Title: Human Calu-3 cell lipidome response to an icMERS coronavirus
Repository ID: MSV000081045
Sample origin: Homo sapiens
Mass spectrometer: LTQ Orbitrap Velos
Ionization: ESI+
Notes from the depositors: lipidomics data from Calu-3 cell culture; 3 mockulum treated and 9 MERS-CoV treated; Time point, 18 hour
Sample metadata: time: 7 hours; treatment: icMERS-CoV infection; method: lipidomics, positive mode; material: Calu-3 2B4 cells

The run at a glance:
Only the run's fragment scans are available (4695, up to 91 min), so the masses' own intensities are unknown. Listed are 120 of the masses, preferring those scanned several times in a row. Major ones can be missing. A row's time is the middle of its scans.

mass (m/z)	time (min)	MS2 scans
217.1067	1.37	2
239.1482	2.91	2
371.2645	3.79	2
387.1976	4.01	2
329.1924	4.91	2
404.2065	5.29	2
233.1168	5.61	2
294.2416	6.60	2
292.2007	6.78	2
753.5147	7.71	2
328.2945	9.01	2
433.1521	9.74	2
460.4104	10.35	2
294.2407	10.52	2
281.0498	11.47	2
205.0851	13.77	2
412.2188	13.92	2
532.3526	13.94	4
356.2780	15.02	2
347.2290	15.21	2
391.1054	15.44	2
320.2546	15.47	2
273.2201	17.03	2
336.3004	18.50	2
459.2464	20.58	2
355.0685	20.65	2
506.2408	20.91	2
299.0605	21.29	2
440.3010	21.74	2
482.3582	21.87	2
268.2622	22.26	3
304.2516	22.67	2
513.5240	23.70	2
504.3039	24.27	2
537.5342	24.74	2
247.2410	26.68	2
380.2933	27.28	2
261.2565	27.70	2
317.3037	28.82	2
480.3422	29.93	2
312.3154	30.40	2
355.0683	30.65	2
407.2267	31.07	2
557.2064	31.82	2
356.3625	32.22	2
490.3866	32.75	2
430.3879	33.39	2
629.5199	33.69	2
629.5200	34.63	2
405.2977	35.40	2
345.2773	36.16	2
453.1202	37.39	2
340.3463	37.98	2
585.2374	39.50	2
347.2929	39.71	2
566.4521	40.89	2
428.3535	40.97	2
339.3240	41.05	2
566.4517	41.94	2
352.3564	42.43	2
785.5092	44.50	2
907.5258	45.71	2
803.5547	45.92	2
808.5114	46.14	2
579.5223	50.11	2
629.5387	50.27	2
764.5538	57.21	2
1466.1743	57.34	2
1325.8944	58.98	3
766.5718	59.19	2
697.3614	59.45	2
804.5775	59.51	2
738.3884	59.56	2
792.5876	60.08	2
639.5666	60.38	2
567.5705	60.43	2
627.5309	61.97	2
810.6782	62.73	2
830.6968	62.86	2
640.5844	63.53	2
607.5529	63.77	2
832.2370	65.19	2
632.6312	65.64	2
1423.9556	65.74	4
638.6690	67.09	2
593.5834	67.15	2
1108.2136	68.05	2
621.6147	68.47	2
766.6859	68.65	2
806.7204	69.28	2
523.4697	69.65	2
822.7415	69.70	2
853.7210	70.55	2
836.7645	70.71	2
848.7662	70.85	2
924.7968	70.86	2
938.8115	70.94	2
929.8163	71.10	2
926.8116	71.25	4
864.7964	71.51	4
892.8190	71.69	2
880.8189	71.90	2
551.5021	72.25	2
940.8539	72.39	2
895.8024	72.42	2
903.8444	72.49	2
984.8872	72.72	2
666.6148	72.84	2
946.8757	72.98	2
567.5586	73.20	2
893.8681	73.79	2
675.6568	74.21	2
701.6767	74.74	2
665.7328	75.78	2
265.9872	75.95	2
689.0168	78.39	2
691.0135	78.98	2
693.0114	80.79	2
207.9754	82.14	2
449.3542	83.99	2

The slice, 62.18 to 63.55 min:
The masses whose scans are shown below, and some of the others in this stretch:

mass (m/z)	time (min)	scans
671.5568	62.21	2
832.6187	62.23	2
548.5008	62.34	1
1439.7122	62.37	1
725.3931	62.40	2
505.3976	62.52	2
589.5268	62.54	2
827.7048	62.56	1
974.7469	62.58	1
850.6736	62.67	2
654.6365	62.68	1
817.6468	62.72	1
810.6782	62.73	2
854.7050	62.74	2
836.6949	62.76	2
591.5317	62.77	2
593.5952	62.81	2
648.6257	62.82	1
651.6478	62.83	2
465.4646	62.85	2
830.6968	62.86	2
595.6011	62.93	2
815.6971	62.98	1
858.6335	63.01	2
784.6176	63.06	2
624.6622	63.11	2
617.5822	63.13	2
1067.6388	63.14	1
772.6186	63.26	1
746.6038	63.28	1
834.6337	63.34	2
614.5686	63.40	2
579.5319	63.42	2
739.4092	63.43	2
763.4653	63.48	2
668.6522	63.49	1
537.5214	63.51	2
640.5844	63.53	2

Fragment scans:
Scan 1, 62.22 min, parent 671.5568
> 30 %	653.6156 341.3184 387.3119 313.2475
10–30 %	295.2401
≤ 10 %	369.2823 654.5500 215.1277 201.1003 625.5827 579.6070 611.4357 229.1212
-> Ion formula probably C43H75O5+.

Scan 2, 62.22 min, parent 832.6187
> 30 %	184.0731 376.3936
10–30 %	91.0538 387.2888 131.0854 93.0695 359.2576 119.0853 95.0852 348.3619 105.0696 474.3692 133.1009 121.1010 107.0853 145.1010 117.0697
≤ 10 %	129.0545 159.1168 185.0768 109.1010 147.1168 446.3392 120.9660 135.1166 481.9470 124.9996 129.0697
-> Ion formula probably C49H87NO7P+. Estimated probability 0.59.
Annotated peaks:
  m/z 91.0538 C7H7+
  m/z 93.0695 C7H9+
  m/z 95.0852 C7H11+
  m/z 105.0696 C8H9+
  m/z 107.0853 C8H11+
  m/z 109.1010 C8H13+
  m/z 117.0697 C9H9+
  m/z 119.0853 C9H11+
  m/z 121.1010 C9H13+
  m/z 124.9996 C2H6O4P+
  m/z 129.0545 C6H9O3+
  m/z 129.0697 C10H9+
  m/z 131.0854 C10H11+
  m/z 133.1009 C10H13+
  m/z 135.1166 C10H15+
  m/z 145.1010 C11H13+
  m/z 147.1168 C11H15+
  m/z 159.1168 C12H15+
  m/z 184.0731 C5H15NO4P+
  m/z 348.3619 C24H46N+
  m/z 359.2576 C23H35O3+
  m/z 376.3936 C26H50N+
  m/z 387.2888 C25H39O3+
  m/z 446.3392 C24H49NO4P+
  m/z 474.3692 C26H53NO4P+

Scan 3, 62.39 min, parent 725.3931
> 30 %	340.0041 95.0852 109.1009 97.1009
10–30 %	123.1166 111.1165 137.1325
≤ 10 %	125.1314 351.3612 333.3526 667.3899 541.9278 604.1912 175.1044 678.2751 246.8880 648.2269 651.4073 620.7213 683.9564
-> Small ions: 137.1325 C10H17+, 123.1166 C9H15+, 111.1165 C8H15+, 109.1009 C8H13+, 97.1009 C7H13+, 95.0852 C7H11+.

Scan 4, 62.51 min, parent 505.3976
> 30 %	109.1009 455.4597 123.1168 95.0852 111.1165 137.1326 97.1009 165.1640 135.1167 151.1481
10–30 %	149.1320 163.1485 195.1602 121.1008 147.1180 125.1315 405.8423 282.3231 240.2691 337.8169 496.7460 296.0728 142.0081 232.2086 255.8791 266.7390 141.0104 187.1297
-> Ion formula probably C30H53N2O4+. This scan alone may not settle the call. Estimated probability 0.69.
Annotated peaks:
  m/z 95.0852 C7H11+
  m/z 97.1009 C7H13+
  m/z 109.1009 C8H13+
  m/z 111.1165 C8H15+
  m/z 121.1008 C9H13+
  m/z 123.1168 C9H15+
  m/z 125.1315 C9H17+
  m/z 135.1167 C10H15+
  m/z 137.1326 C10H17+
  m/z 149.1320 C11H17+
  m/z 151.1481 C11H19+
  m/z 163.1485 C12H19+
  m/z 165.1640 C12H21+
  m/z 240.2691 C16H34N+

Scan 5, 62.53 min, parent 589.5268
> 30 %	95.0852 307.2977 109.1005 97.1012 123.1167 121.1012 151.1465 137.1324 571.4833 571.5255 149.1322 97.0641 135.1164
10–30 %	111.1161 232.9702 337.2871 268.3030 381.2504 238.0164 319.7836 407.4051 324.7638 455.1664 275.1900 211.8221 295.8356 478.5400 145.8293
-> Small ions: 149.1322 C11H17+, 137.1324 C10H17+, 135.1164 C10H15+, 123.1167 C9H15+, 121.1012 C9H13+, 111.1161 C8H15+, 109.1005 C8H13+, 97.1012 C7H13+, 95.0852 C7H11+.

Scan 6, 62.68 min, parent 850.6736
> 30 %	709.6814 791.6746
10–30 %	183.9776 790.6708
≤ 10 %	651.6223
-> Ion formula probably C48H93NNaO9+. Another ion of the same compound would help confirm this. Estimated probability 0.62.
Annotated peaks:
  m/z 709.6814 C47H90NaO2+ (CH3NO7 lost)
  m/z 791.6746 C47H92NaO7+ (CHNO2 lost)

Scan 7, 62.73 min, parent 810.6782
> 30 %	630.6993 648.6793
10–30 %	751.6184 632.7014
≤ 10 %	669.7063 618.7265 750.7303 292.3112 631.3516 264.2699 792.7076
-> Ion formula probably C48H92NO8+. This scan alone may not settle the call.

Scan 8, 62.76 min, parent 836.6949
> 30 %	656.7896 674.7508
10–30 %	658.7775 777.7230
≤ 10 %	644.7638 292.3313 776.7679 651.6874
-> Ion formula C50H94NO8+; adduct and structure open. This scan alone may not settle the call. Much of the strong signal is not assigned to this ion.

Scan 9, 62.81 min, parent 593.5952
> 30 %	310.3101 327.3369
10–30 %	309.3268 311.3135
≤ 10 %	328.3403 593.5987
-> Likely CCCCCCCCCCCCCCCCCC(=O)NCCNC(=O)CCCCCCCCCCCCCCCCC or a close isomer (C38H76N2O2, [M+H]+). Estimated probability 0.75. Class: Fatty Acyls.
Annotated peaks:
  m/z 309.3268 C20H41N2+
  m/z 310.3101 C20H40NO+
  m/z 327.3369 C20H43N2O+
  m/z 593.5987 C38H77N2O2+ (precursor)

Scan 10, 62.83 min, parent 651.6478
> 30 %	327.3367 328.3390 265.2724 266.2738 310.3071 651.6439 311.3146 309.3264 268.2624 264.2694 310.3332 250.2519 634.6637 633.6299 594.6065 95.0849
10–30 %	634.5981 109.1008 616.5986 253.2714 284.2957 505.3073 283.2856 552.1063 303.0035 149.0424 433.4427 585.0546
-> Likely inorganic or metal-containing ion. This scan alone may not settle the call. Estimated probability 0.78.

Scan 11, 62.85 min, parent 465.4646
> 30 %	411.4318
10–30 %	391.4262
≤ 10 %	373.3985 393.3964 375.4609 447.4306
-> Ion formula probably C31H61O2+. Another ion of the same compound would help confirm this.

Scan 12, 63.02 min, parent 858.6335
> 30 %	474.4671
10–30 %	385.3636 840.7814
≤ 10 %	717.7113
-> Ion formula C51H89NO7P+; adduct and structure open. This scan alone may not settle the call. Estimated probability 0.96.
Annotated peaks:
  m/z 474.4671 C32H60NO+

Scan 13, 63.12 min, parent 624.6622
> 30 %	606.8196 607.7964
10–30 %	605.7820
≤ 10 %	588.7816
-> Ion formula probably C41H86NO2+. This scan alone may not settle the call.

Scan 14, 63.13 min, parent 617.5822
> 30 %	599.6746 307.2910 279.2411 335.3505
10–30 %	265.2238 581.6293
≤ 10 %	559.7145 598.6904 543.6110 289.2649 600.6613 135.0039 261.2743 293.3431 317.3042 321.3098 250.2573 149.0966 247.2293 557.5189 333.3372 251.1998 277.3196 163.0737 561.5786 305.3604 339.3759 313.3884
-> Ion formula probably C41H77O3+. This scan alone may not settle the call.

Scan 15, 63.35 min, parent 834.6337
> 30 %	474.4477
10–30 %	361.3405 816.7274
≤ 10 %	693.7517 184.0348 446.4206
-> Ion formula probably C49H89NO7P+. This scan alone may not settle the call.

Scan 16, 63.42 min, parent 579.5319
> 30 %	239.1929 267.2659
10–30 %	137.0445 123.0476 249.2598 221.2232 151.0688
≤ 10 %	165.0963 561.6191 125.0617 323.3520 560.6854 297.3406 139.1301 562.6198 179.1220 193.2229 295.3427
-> Ion formula C37H71O4+; adduct and structure open. This scan alone may not settle the call.

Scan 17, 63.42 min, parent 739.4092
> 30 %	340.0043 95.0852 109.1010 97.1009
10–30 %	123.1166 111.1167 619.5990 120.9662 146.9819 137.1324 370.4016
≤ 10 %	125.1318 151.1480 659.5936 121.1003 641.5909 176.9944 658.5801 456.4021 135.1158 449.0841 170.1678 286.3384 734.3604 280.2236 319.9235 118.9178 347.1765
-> Small ions: 151.1480 C11H19+, 137.1324 C10H17+, 125.1318 C9H17+, 123.1166 C9H15+, 111.1167 C8H15+, 109.1010 C8H13+, 97.1009 C7H13+, 95.0852 C7H11+.

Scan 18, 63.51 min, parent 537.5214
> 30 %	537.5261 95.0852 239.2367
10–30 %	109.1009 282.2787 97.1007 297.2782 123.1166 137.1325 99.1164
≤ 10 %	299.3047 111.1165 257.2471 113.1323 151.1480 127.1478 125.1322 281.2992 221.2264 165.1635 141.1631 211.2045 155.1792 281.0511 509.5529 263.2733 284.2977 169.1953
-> Ion formula probably C35H69O3+. Another ion of the same compound would help confirm this. Estimated probability 0.54.
Annotated peaks:
  m/z 95.0852 C7H11+
  m/z 97.1007 C7H13+
  m/z 99.1164 C7H15+
  m/z 109.1009 C8H13+
  m/z 111.1165 C8H15+
  m/z 113.1323 C8H17+
  m/z 123.1166 C9H15+
  m/z 125.1322 C9H17+
  m/z 127.1478 C9H19+
  m/z 137.1325 C10H17+
  m/z 141.1631 C10H21+
  m/z 151.1480 C11H19+
  m/z 155.1792 C11H23+
  m/z 165.1635 C12H21+
  m/z 169.1953 C12H25+
  m/z 211.2045 C14H27O+
  m/z 221.2264 C16H29+
  m/z 239.2367 C16H31O+
  m/z 257.2471 C16H33O2+
  m/z 263.2733 C19H35+
  m/z 297.2782 C19H37O2+
  m/z 537.5261 C35H69O3+ (precursor)

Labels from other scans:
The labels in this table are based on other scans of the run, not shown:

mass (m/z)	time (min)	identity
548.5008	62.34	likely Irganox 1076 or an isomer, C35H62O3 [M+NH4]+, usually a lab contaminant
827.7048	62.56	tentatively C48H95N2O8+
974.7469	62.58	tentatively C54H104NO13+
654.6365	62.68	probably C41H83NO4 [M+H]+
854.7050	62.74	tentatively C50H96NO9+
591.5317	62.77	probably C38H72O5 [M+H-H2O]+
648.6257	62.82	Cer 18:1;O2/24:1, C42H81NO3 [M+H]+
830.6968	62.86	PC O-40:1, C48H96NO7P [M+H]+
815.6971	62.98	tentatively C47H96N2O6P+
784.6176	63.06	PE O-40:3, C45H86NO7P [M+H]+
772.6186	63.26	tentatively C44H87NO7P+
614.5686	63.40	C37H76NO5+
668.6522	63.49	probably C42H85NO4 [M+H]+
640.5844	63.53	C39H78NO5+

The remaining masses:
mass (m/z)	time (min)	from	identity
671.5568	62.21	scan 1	tentatively C43H75O5+
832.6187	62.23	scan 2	tentatively C49H87NO7P+
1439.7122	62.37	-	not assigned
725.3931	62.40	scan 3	not assigned
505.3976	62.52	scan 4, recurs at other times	tentatively C30H53N2O4+ (perhaps background, or a peak's tail)
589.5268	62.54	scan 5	not assigned
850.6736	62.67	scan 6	tentatively C48H93NNaO9+
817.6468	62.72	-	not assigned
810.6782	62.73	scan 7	tentatively C48H92NO8+
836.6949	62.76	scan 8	probably C50H94NO8+ (the spectrum may be mixed)
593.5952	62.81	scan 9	likely CCCCCCCCCCCCCCCCCC(=O)NCCNC(=O)CCCCCCCCCCCCCCCCC or an isomer, C38H76N2O2 [M+H]+, usually a lab contaminant
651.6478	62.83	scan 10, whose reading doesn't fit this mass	not assigned
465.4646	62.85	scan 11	tentatively C31H61O2+
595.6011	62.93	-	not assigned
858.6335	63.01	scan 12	probably C51H89NO7P+
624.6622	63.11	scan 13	tentatively C41H86NO2+
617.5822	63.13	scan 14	tentatively C41H77O3+
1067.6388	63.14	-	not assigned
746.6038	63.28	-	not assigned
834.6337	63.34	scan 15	tentatively C49H89NO7P+
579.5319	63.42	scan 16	probably C37H71O4+
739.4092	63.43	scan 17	not assigned
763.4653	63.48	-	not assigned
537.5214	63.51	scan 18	tentatively C35H69O3+